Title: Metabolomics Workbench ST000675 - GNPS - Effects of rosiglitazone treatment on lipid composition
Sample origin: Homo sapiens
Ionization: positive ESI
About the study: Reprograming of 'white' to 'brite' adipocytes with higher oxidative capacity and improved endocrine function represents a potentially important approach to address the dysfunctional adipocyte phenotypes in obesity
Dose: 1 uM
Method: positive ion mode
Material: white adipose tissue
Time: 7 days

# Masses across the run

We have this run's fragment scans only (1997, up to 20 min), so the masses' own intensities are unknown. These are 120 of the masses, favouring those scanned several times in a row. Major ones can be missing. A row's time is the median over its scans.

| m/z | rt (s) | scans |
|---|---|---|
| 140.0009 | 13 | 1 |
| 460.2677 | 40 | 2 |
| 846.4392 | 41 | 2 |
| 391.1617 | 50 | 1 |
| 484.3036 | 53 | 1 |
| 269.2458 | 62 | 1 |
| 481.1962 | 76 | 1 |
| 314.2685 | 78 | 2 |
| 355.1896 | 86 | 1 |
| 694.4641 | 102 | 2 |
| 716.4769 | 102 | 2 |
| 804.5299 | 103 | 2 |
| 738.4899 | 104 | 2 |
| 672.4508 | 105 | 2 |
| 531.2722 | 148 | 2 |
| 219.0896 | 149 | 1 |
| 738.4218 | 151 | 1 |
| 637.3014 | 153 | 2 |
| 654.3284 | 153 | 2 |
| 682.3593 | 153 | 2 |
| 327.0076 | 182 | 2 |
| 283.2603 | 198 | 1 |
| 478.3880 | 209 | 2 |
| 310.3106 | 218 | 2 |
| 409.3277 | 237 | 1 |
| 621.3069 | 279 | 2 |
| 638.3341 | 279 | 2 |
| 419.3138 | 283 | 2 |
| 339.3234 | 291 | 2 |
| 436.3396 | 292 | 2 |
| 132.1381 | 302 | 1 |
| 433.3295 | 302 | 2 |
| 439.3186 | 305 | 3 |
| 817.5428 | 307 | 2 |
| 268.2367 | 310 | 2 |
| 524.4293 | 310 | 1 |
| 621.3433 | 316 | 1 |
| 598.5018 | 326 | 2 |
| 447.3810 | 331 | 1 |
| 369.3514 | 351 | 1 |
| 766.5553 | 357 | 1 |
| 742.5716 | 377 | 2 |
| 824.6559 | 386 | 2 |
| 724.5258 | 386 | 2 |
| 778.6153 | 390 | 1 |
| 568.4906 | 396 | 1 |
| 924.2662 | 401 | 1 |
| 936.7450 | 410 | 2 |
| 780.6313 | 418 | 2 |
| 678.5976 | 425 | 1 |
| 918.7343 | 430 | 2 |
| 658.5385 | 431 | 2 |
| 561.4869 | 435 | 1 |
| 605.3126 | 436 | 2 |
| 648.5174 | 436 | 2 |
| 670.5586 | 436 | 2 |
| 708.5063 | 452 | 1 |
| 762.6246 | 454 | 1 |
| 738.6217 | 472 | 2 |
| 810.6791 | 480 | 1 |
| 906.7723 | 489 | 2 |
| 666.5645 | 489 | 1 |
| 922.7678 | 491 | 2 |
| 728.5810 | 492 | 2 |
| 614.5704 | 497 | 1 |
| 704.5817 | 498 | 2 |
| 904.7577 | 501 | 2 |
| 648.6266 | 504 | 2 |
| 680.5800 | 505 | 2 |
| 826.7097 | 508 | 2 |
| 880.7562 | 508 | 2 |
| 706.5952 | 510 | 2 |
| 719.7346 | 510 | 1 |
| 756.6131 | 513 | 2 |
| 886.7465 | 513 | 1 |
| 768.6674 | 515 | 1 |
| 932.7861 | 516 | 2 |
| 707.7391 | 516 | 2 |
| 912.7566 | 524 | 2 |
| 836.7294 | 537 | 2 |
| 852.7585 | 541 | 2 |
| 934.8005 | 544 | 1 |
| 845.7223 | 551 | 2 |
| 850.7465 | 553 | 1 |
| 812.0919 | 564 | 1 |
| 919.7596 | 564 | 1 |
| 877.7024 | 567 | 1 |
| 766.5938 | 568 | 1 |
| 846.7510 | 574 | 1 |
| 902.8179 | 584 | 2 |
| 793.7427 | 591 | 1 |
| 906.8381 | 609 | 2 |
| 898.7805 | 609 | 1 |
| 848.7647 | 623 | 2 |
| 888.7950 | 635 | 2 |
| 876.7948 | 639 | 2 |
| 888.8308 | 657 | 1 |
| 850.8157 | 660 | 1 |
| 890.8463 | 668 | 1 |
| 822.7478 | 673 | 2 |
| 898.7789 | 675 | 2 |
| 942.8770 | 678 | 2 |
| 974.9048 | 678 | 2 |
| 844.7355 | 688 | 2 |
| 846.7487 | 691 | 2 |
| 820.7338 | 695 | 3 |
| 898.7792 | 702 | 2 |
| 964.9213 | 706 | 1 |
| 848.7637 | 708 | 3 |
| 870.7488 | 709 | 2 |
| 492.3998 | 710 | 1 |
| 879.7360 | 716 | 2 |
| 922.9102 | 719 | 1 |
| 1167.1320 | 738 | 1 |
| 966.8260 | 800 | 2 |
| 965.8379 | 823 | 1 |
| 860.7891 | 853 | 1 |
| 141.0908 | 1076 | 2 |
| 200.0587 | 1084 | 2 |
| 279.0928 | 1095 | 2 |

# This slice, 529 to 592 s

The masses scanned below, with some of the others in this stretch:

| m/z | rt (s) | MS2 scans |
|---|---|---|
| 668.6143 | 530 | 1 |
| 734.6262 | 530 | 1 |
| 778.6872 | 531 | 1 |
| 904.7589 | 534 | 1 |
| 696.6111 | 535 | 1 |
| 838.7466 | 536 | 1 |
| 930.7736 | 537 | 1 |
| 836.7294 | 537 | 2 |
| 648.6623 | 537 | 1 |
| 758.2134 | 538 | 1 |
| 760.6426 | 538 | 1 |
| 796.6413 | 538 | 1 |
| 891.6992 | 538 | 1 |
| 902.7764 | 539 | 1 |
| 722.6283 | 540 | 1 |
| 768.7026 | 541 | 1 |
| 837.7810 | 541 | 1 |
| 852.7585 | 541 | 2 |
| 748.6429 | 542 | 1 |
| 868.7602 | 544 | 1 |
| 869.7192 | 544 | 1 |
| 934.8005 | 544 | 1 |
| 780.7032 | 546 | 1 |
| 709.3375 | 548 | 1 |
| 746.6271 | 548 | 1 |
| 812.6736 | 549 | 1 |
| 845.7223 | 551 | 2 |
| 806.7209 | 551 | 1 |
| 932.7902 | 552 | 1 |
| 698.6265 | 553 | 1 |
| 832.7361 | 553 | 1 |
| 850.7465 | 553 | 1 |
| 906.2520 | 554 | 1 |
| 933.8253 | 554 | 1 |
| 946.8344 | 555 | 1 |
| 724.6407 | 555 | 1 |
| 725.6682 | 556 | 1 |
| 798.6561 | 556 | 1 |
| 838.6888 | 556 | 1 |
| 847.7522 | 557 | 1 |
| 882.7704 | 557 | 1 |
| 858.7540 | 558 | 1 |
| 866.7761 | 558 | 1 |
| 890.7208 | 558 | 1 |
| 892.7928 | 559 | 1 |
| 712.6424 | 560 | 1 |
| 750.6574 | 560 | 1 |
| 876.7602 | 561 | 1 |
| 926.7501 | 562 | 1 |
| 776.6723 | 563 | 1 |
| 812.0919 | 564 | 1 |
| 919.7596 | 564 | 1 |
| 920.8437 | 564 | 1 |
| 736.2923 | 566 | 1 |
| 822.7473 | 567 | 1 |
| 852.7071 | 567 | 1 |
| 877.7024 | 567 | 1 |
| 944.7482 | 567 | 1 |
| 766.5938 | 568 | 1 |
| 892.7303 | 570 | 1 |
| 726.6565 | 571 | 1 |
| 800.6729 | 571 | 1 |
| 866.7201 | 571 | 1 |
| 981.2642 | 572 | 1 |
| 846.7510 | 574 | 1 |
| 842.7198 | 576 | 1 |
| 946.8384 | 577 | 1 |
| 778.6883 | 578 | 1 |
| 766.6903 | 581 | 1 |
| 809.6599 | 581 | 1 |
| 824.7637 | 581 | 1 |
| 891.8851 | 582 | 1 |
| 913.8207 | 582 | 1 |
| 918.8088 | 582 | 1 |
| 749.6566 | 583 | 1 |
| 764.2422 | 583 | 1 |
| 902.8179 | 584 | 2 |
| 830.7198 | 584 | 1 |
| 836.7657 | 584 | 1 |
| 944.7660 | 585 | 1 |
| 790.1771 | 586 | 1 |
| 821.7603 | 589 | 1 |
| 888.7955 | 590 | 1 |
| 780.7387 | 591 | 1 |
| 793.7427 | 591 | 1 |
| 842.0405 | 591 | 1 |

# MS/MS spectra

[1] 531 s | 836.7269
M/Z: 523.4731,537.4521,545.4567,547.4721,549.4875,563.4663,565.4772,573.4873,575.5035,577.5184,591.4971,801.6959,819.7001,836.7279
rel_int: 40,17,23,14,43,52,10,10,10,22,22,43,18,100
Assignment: Ion formula probably C51H98NO7+.
Fragment ions:
836.7279 C51H98NO7+ (precursor)
819.7001 C51H95O7+ (loss of NH3)
801.6959 C51H93O6+ (loss of H2O + NH3)
591.4971 C37H67O5+
577.5184 C37H69O4+
575.5035 C37H67O4+
563.4663 C35H63O5+
549.4875 C35H65O4+
547.4721 C35H63O4+
537.4521 C33H61O5+
523.4731 C33H63O4+

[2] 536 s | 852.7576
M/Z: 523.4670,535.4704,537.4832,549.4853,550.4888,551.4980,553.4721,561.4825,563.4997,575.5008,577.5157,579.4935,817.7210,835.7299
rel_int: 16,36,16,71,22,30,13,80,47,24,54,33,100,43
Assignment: Ion formula probably C52H102NO7+.
Fragment ions:
817.7210 C52H97O6+ (loss of H2O + NH3)
579.4935 C36H67O5+
577.5157 C37H69O4+
563.4997 C36H67O4+
549.4853 C35H65O4+
537.4832 C34H65O4+
535.4704 C34H63O4+

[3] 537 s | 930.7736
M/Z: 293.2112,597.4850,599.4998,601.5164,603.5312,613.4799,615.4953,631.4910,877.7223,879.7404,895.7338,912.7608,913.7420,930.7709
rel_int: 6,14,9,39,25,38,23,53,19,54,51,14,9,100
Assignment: The ion is C57H104NO8+. Class: Glycerolipids.
Fragment ions:
930.7709 C57H104NO8+ (precursor)
913.7420 C57H101O8+ (loss of NH3)
912.7608 C57H102NO7+ (loss of H2O)
895.7338 C57H99O7+ (loss of H2O + NH3)
877.7223 C57H97O6+ (loss of 2 H2O + NH3)
631.4910 C39H67O6+
615.4953 C39H67O5+
613.4799 C39H65O5+
603.5312 C39H71O4+
601.5164 C39H69O4+
599.4998 C39H67O4+
597.4850 C39H65O4+
293.2112 C18H29O3+

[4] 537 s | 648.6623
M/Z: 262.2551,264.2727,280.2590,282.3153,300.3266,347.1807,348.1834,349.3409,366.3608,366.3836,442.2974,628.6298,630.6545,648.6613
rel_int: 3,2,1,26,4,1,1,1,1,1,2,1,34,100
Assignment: Ion C43H86NO2+, likely [M+H]+ of C43H85NO2; structure open.
Ranked candidates for C43H85NO2 [M+H]+:
CCCCCCCCC=CCCCCCCCCCCCCCC(=O)NC(CC)C(O)CCCCCCCCCCCCCCC (in silico), p=0.09
CCCCCCCCC=CCCCCCCCCCCCCCC(=O)NC(C)C(O)CCCCCCCCCCCCCCCC (in silico), p=0.05
CCCCCCCCC=CCCCCCCCCCCCCCC(=O)NC(CO)C(C)CCCCCCCCCCCCCCC (in silico), p=0.04
something else, p=0.82
Fragment ions:
648.6613 C43H86NO2+ (precursor)
630.6545 C43H84NO+ (loss of H2O)
300.3266 C19H42NO+
282.3153 C19H40N+
262.2551 C18H32N+

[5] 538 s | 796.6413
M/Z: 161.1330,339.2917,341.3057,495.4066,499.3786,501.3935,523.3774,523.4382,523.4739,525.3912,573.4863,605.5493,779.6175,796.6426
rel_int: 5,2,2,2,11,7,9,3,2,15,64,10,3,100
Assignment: Ion formula probably C50H86NO6+.
Fragment ions:
796.6426 C50H86NO6+ (precursor)
779.6175 C50H83O6+ (loss of NH3)
605.5493 C39H73O4+
573.4863 C37H65O4+
525.3912 C34H53O4+
523.3774 C34H51O4+
501.3935 C32H53O4+
499.3786 C32H51O4+
161.1330 C12H17+

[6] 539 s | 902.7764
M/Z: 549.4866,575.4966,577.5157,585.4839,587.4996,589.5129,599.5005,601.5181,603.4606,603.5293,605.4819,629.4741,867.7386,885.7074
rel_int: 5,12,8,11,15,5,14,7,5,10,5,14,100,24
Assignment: Ion formula probably C56H104NO7+. This spectrum alone may not be enough to confirm it.
Fragment ions:
867.7386 C56H99O6+ (loss of H2O + NH3)
605.4819 C37H65O6+
603.5293 C39H71O4+
603.4606 C37H63O6+
601.5181 C39H69O4+
599.5005 C39H67O4+
587.4996 C38H67O4+
585.4839 C38H65O4+
577.5157 C37H69O4+
549.4866 C35H65O4+

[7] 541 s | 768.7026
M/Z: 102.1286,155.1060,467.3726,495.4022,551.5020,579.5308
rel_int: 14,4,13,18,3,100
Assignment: Ion formula probably C47H94NO6+.
Fragment ions:
579.5308 C37H71O4+
155.1060 C9H15O2+

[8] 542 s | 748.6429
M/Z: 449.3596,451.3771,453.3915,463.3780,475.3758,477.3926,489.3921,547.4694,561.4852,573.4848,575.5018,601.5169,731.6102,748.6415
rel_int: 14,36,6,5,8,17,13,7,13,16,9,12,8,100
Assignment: The ion is C46H86NO6+. Class: Glycerolipids.
Fragment ions:
748.6415 C46H86NO6+ (precursor)
601.5169 C39H69O4+
575.5018 C37H67O4+
573.4848 C37H65O4+
561.4852 C36H65O4+
547.4694 C35H63O4+
489.3921 C31H53O4+
477.3926 C30H53O4+
475.3758 C30H51O4+
463.3780 C29H51O4+
453.3915 C28H53O4+
451.3771 C28H51O4+
449.3596 C28H49O4+

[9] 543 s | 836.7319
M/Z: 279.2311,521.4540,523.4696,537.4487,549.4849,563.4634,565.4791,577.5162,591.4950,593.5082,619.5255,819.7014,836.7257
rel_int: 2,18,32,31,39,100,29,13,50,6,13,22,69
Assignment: Ion C51H98NO7+, likely [M+NH4]+ of C51H94O7; structure open. Class: Glycerolipids.
Fragment ions:
836.7257 C51H98NO7+ (precursor)
819.7014 C51H95O7+ (loss of NH3)
619.5255 C39H71O5+
591.4950 C37H67O5+
577.5162 C37H69O4+
565.4791 C35H65O5+
563.4634 C35H63O5+
549.4849 C35H65O4+
537.4487 C33H61O5+
523.4696 C33H63O4+
521.4540 C33H61O4+

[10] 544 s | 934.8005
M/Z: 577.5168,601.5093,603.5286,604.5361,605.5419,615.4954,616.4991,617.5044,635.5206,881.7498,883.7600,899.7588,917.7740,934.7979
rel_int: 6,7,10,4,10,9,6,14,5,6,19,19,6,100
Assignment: The ion is C57H108NO8+. Class: Glycerolipids.
Fragment ions:
934.7979 C57H108NO8+ (precursor)
917.7740 C57H105O8+ (loss of NH3)
635.5206 C39H71O6+
577.5168 C37H69O4+

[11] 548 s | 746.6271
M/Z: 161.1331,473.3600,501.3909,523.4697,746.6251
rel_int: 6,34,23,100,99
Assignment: Ion C46H84NO6+, likely [M+NH4]+ of C46H80O6; structure open. Class: Glycerolipids.
Ranked candidates for C46H80O6 [M+NH4]+:
CCCCCCCCCCCCCCCC(=O)OCC(COC(=O)CCCCCCCCCCCCC)OC(=O)C(C)c1ccc(CC(C)C)cc1 (in silico), p=0.15
CCCCCCCCCCCCCCCC(=O)OCC(COC(=O)C(C)c1ccc(CC(C)C)cc1)OC(=O)CCCCCCCCCCCCC (in silico), p=0.04
something else, p=0.81
Fragment ions:
746.6251 C46H84NO6+ (precursor)
523.4697 C33H63O4+
501.3909 C32H53O4+
473.3600 C30H49O4+
161.1331 C12H17+

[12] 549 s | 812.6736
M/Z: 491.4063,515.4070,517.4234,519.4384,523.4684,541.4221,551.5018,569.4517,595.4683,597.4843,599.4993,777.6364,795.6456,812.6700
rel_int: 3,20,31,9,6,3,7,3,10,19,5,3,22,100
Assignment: Level 3: TG 48:6 | C51H86O6 | [M+NH4]+. Only the total of carbons and double bonds is known.
Fragment ions:
812.6700 C51H90NO6+ (precursor)
795.6456 C51H87O6+ (loss of NH3)
777.6364 C51H85O5+ (loss of H2O + NH3)
599.4993 C39H67O4+
597.4843 C39H65O4+
595.4683 C39H63O4+
569.4517 C37H61O4+
551.5018 C35H67O4+
541.4221 C35H57O4+
523.4684 C33H63O4+
519.4384 C33H59O4+
517.4234 C33H57O4+
515.4070 C33H55O4+
491.4063 C31H55O4+

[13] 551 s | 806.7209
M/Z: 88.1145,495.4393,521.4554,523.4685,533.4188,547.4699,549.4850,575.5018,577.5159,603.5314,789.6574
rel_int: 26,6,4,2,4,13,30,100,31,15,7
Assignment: The ion is C50H96NO6+. Class: Glycerolipids.
Fragment ions:
603.5314 C39H71O4+
577.5159 C37H69O4+
575.5018 C37H67O4+
549.4850 C35H65O4+
547.4699 C35H63O4+
521.4554 C33H61O4+
495.4393 C31H59O4+

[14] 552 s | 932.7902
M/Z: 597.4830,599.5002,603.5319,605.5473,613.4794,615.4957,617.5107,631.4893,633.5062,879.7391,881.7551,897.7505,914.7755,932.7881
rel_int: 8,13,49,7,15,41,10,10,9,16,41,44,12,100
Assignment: The ion is C57H106NO8+. Class: Glycerolipids.
Fragment ions:
932.7881 C57H106NO8+ (precursor)
914.7755 C57H104NO7+ (loss of H2O)
897.7505 C57H101O7+ (loss of H2O + NH3)
879.7391 C57H99O6+ (loss of 2 H2O + NH3)
633.5062 C39H69O6+
631.4893 C39H67O6+
617.5107 C39H69O5+
615.4957 C39H67O5+
605.5473 C39H73O4+
603.5319 C39H71O4+
599.5002 C39H67O4+

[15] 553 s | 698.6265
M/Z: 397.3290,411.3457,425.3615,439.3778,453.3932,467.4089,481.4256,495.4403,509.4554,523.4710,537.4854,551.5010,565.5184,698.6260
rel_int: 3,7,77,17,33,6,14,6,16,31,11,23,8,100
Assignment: triacylglycerol; TG 39:0; C42H80O6; [M+NH4]+. Only the total of carbons and double bonds is known.
Fragment ions:
698.6260 C42H84NO6+ (precursor)
565.5184 C36H69O4+
551.5010 C35H67O4+
537.4854 C34H65O4+
523.4710 C33H63O4+
509.4554 C32H61O4+
495.4403 C31H59O4+
481.4256 C30H57O4+
467.4089 C29H55O4+
453.3932 C28H53O4+
439.3778 C27H51O4+
425.3615 C26H49O4+
411.3457 C25H47O4+

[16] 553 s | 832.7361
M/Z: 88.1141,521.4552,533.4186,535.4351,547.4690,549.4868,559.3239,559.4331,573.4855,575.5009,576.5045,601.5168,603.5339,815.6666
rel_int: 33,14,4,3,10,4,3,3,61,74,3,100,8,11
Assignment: The ion is C52H98NO6+. Class: Glycerolipids.
Fragment ions:
603.5339 C39H71O4+
601.5168 C39H69O4+
575.5009 C37H67O4+
573.4855 C37H65O4+
547.4690 C35H63O4+
521.4552 C33H61O4+

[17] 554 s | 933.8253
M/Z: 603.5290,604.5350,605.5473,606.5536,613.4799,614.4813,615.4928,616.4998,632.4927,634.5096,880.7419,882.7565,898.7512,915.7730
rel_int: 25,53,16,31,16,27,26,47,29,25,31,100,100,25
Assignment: Ion formula probably C57H109N2O7+. This ion alone may not settle the call.

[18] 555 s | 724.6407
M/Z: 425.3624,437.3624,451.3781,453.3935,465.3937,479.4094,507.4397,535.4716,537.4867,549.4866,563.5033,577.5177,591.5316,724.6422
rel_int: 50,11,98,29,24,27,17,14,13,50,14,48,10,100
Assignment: Lipid: TG 41:1 (C44H82O6, [M+NH4]+).
Fragment ions:
724.6422 C44H86NO6+ (precursor)
591.5316 C38H71O4+
577.5177 C37H69O4+
563.5033 C36H67O4+
549.4866 C35H65O4+
537.4867 C34H65O4+
535.4716 C34H63O4+
507.4397 C32H59O4+
479.4094 C30H55O4+
465.3937 C29H53O4+
453.3935 C28H53O4+
451.3781 C28H51O4+
437.3624 C27H49O4+
425.3624 C26H49O4+

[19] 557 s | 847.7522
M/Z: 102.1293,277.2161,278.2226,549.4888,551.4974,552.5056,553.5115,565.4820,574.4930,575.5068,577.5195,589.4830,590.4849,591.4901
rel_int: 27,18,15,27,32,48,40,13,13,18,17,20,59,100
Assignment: Ion formula probably C53H100NO6+. What was isolated is the M+1 isotope of that ion.

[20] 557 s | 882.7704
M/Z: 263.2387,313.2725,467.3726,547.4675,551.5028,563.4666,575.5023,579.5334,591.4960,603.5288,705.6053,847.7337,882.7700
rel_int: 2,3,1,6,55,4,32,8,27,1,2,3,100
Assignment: Ion formula probably C53H104NO8+.

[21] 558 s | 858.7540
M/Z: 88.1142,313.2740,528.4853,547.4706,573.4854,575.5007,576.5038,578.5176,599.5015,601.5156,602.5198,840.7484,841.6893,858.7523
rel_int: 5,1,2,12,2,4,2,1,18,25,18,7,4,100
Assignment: The ion is C54H100NO6+. Class: Glycerolipids.
Fragment ions:
858.7523 C54H100NO6+ (precursor)
840.7484 C54H98NO5+ (loss of H2O)
601.5156 C39H69O4+
599.5015 C39H67O4+
578.5176 C36H68NO4+
575.5007 C37H67O4+
573.4854 C37H65O4+
547.4706 C35H63O4+
313.2740 C19H37O3+

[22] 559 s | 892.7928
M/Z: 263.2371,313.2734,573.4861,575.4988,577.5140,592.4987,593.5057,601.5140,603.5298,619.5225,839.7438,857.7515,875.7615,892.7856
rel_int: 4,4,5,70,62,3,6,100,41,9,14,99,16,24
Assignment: The ion is C55H106NO7+. Class: Glycerolipids.
Fragment ions:
892.7856 C55H106NO7+ (precursor)
857.7515 C55H101O6+ (loss of H2O + NH3)
839.7438 C55H99O5+ (loss of 2 H2O + NH3)
603.5298 C39H71O4+
577.5140 C37H69O4+
575.4988 C37H67O4+

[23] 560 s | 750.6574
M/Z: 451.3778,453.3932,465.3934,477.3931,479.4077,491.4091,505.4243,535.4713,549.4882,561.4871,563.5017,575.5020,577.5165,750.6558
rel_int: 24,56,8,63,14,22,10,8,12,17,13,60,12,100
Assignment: triacylglycerol; TG 43:2; C46H84O6; [M+NH4]+. Only the total of carbons and double bonds is known.
Fragment ions:
750.6558 C46H88NO6+ (precursor)
577.5165 C37H69O4+
575.5020 C37H67O4+
563.5017 C36H67O4+
561.4871 C36H65O4+
549.4882 C35H65O4+
535.4713 C34H63O4+
505.4243 C32H57O4+
491.4091 C31H55O4+
479.4077 C30H55O4+
477.3931 C30H53O4+
465.3934 C29H53O4+
453.3932 C28H53O4+
451.3778 C28H51O4+

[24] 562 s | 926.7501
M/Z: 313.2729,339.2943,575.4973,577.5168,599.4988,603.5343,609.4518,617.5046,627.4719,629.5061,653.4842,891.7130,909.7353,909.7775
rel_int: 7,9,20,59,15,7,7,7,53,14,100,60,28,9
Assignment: Ion formula probably C54H105NO8P+.
Fragment ions:
909.7353 C54H102O8P+ (loss of NH3)
891.7130 C54H100O7P+ (loss of H2O + NH3)
627.4719 C36H68O6P+
609.4518 C32H66O8P+
603.5343 C39H71O4+
577.5168 C37H69O4+
313.2729 C19H37O3+

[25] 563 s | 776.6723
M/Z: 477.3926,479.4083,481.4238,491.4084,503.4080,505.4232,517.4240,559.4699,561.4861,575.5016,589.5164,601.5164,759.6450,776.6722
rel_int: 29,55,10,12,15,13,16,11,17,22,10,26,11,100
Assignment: triacylglycerol; TG 45:3; C48H86O6; [M+NH4]+.
Fragment ions:
776.6722 C48H90NO6+ (precursor)
759.6450 C48H87O6+ (loss of NH3)
601.5164 C39H69O4+
589.5164 C38H69O4+
575.5016 C37H67O4+
561.4861 C36H65O4+
559.4699 C36H63O4+
517.4240 C33H57O4+
505.4232 C32H57O4+
503.4080 C32H55O4+
491.4084 C31H55O4+
481.4238 C30H57O4+
479.4083 C30H55O4+
477.3926 C30H53O4+

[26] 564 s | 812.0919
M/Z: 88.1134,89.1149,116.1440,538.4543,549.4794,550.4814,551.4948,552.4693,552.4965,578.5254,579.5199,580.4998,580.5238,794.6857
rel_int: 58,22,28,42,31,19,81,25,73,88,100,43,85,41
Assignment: Fragments with one fitting formula: 116.1440 C7H18N+, 88.1134 C5H14N+.

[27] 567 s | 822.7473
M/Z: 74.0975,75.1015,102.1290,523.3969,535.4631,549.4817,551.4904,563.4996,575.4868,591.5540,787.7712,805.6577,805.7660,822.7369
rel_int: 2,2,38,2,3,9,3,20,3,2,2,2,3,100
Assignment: The ion is C51H100NO6+. Class: Glycerolipids.
Fragment ions:
563.4996 C36H67O4+

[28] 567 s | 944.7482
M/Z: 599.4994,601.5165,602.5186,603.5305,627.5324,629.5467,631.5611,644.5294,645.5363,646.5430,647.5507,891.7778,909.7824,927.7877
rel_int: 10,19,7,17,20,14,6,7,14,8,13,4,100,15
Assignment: Ion formula probably C57H102NO9+.

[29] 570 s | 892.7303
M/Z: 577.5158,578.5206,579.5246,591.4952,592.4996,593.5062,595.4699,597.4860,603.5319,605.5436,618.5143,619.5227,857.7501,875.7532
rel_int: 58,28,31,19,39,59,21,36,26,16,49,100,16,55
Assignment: The ion is C57H98NO6+. Class: Glycerolipids.
Fragment ions:
618.5143 C38H68NO5+
603.5319 C39H71O4+
597.4860 C39H65O4+
595.4699 C39H63O4+
591.4952 C37H67O5+
577.5158 C37H69O4+

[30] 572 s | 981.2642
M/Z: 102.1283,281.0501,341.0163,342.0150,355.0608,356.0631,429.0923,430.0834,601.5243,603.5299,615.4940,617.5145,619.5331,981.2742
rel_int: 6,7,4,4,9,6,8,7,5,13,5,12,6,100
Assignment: Fragments with one fitting formula: 102.1283 C6H16N+.

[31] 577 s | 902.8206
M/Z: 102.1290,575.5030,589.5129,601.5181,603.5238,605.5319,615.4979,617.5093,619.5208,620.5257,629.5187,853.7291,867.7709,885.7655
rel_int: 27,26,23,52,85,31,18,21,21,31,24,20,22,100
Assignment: Fragments with one fitting formula: 102.1290 C6H16N+.

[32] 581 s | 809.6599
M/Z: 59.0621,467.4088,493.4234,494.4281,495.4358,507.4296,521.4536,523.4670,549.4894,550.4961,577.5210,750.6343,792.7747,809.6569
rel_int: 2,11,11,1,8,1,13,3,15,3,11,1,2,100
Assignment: Ion formula probably C50H90NaO6+.
Fragment ions:
809.6569 C50H90NaO6+ (precursor)
523.4670 C31H64NaO4+
495.4358 C29H60NaO4+

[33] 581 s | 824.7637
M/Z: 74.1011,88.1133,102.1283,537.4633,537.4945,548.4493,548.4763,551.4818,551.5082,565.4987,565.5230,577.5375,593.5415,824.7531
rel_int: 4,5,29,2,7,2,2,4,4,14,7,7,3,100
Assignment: Ion formula probably C51H102NO6+. Class: Glycerolipids.
Fragment ions:
565.5230 C36H69O4+
551.5082 C35H67O4+

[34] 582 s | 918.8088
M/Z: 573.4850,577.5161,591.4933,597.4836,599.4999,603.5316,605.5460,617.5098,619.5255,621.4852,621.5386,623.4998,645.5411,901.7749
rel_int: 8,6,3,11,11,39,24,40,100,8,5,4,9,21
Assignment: Ion formula probably C57H108NO7+.
Fragment ions:
645.5411 C41H73O5+
619.5255 C39H71O5+
617.5098 C39H69O5+
605.5460 C39H73O4+
603.5316 C39H71O4+
577.5161 C37H69O4+
573.4850 C37H65O4+

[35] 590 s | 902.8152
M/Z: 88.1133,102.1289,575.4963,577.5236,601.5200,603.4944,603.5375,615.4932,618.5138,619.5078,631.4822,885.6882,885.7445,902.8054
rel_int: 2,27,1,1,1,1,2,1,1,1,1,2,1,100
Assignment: Fragments with one fitting formula: 102.1289 C6H16N+, 88.1133 C5H14N+.

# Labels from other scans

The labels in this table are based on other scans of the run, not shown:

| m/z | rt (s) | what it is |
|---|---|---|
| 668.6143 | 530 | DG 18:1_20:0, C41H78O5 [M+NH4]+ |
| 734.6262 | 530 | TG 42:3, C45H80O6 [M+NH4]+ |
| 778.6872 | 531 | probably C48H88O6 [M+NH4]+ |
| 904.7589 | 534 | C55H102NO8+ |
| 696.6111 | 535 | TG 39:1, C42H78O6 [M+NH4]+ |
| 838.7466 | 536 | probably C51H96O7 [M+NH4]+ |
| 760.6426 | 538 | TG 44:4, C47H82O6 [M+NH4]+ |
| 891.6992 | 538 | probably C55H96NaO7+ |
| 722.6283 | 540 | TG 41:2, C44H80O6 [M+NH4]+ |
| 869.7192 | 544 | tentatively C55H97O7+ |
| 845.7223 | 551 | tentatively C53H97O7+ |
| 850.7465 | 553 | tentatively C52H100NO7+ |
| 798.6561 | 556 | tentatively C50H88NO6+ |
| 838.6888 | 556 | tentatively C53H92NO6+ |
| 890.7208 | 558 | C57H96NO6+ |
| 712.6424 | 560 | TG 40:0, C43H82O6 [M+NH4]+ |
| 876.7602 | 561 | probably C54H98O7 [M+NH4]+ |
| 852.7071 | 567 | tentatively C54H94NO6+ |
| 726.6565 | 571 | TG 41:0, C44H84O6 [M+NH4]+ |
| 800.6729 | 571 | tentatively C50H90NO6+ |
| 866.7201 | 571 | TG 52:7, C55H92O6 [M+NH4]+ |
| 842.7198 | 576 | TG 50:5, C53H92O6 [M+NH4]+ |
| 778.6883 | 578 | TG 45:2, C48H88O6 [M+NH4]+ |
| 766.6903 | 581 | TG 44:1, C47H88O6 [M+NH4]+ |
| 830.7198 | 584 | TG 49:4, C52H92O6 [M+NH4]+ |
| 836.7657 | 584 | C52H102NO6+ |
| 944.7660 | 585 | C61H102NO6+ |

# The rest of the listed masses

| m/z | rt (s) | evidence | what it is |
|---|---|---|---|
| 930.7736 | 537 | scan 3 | C57H104NO8+ |
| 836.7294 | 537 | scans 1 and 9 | probably C51H94O7 [M+NH4]+ |
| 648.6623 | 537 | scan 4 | probably C43H85NO2 [M+H]+ |
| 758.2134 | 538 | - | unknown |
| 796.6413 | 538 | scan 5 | tentatively C50H86NO6+ |
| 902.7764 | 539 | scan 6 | tentatively C56H104NO7+ |
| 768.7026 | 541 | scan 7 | tentatively C47H94NO6+ |
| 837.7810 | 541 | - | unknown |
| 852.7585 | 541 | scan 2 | tentatively C52H102NO7+ |
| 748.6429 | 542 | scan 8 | C46H86NO6+ |
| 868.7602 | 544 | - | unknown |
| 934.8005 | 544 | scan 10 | C57H108NO8+ |
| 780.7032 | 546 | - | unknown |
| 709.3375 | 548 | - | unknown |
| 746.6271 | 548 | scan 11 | probably C46H80O6 [M+NH4]+ |
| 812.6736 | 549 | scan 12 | TG 48:6, C51H86O6 [M+NH4]+ |
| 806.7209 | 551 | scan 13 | C50H96NO6+ |
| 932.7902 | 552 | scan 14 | C57H106NO8+ |
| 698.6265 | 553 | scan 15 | TG 39:0, C42H80O6 [M+NH4]+ |
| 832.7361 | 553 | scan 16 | C52H98NO6+ |
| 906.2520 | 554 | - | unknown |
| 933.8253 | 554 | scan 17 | tentatively C57H109N2O7+ |
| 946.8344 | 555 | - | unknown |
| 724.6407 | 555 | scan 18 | TG 41:1, C44H82O6 [M+NH4]+ |
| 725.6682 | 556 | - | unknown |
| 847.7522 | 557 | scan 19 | perhaps an isotope peak of C53H100NO6+ |
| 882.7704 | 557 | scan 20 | tentatively C53H104NO8+ |
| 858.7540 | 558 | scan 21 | C54H100NO6+ |
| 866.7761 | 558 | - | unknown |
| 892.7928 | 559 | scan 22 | C55H106NO7+ |
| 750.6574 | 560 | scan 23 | TG 43:2, C46H84O6 [M+NH4]+ |
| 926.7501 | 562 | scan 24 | tentatively C54H105NO8P+ |
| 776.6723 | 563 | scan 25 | TG 45:3, C48H86O6 [M+NH4]+ |
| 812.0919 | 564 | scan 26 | unknown |
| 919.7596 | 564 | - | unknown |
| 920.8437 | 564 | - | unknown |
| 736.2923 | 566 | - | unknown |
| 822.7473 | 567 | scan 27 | C51H100NO6+ |
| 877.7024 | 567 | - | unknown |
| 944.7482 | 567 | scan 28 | tentatively C57H102NO9+ |
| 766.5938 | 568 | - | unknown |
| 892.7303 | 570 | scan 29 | C57H98NO6+ |
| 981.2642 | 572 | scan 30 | unknown |
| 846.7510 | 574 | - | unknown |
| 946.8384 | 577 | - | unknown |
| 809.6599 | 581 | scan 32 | tentatively C50H90NaO6+ |
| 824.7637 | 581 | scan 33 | tentatively C51H102NO6+ |
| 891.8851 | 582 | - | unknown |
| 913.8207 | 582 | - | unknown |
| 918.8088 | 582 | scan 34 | tentatively C57H108NO7+ |
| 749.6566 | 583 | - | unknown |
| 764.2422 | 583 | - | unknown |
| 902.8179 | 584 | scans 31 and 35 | unknown |
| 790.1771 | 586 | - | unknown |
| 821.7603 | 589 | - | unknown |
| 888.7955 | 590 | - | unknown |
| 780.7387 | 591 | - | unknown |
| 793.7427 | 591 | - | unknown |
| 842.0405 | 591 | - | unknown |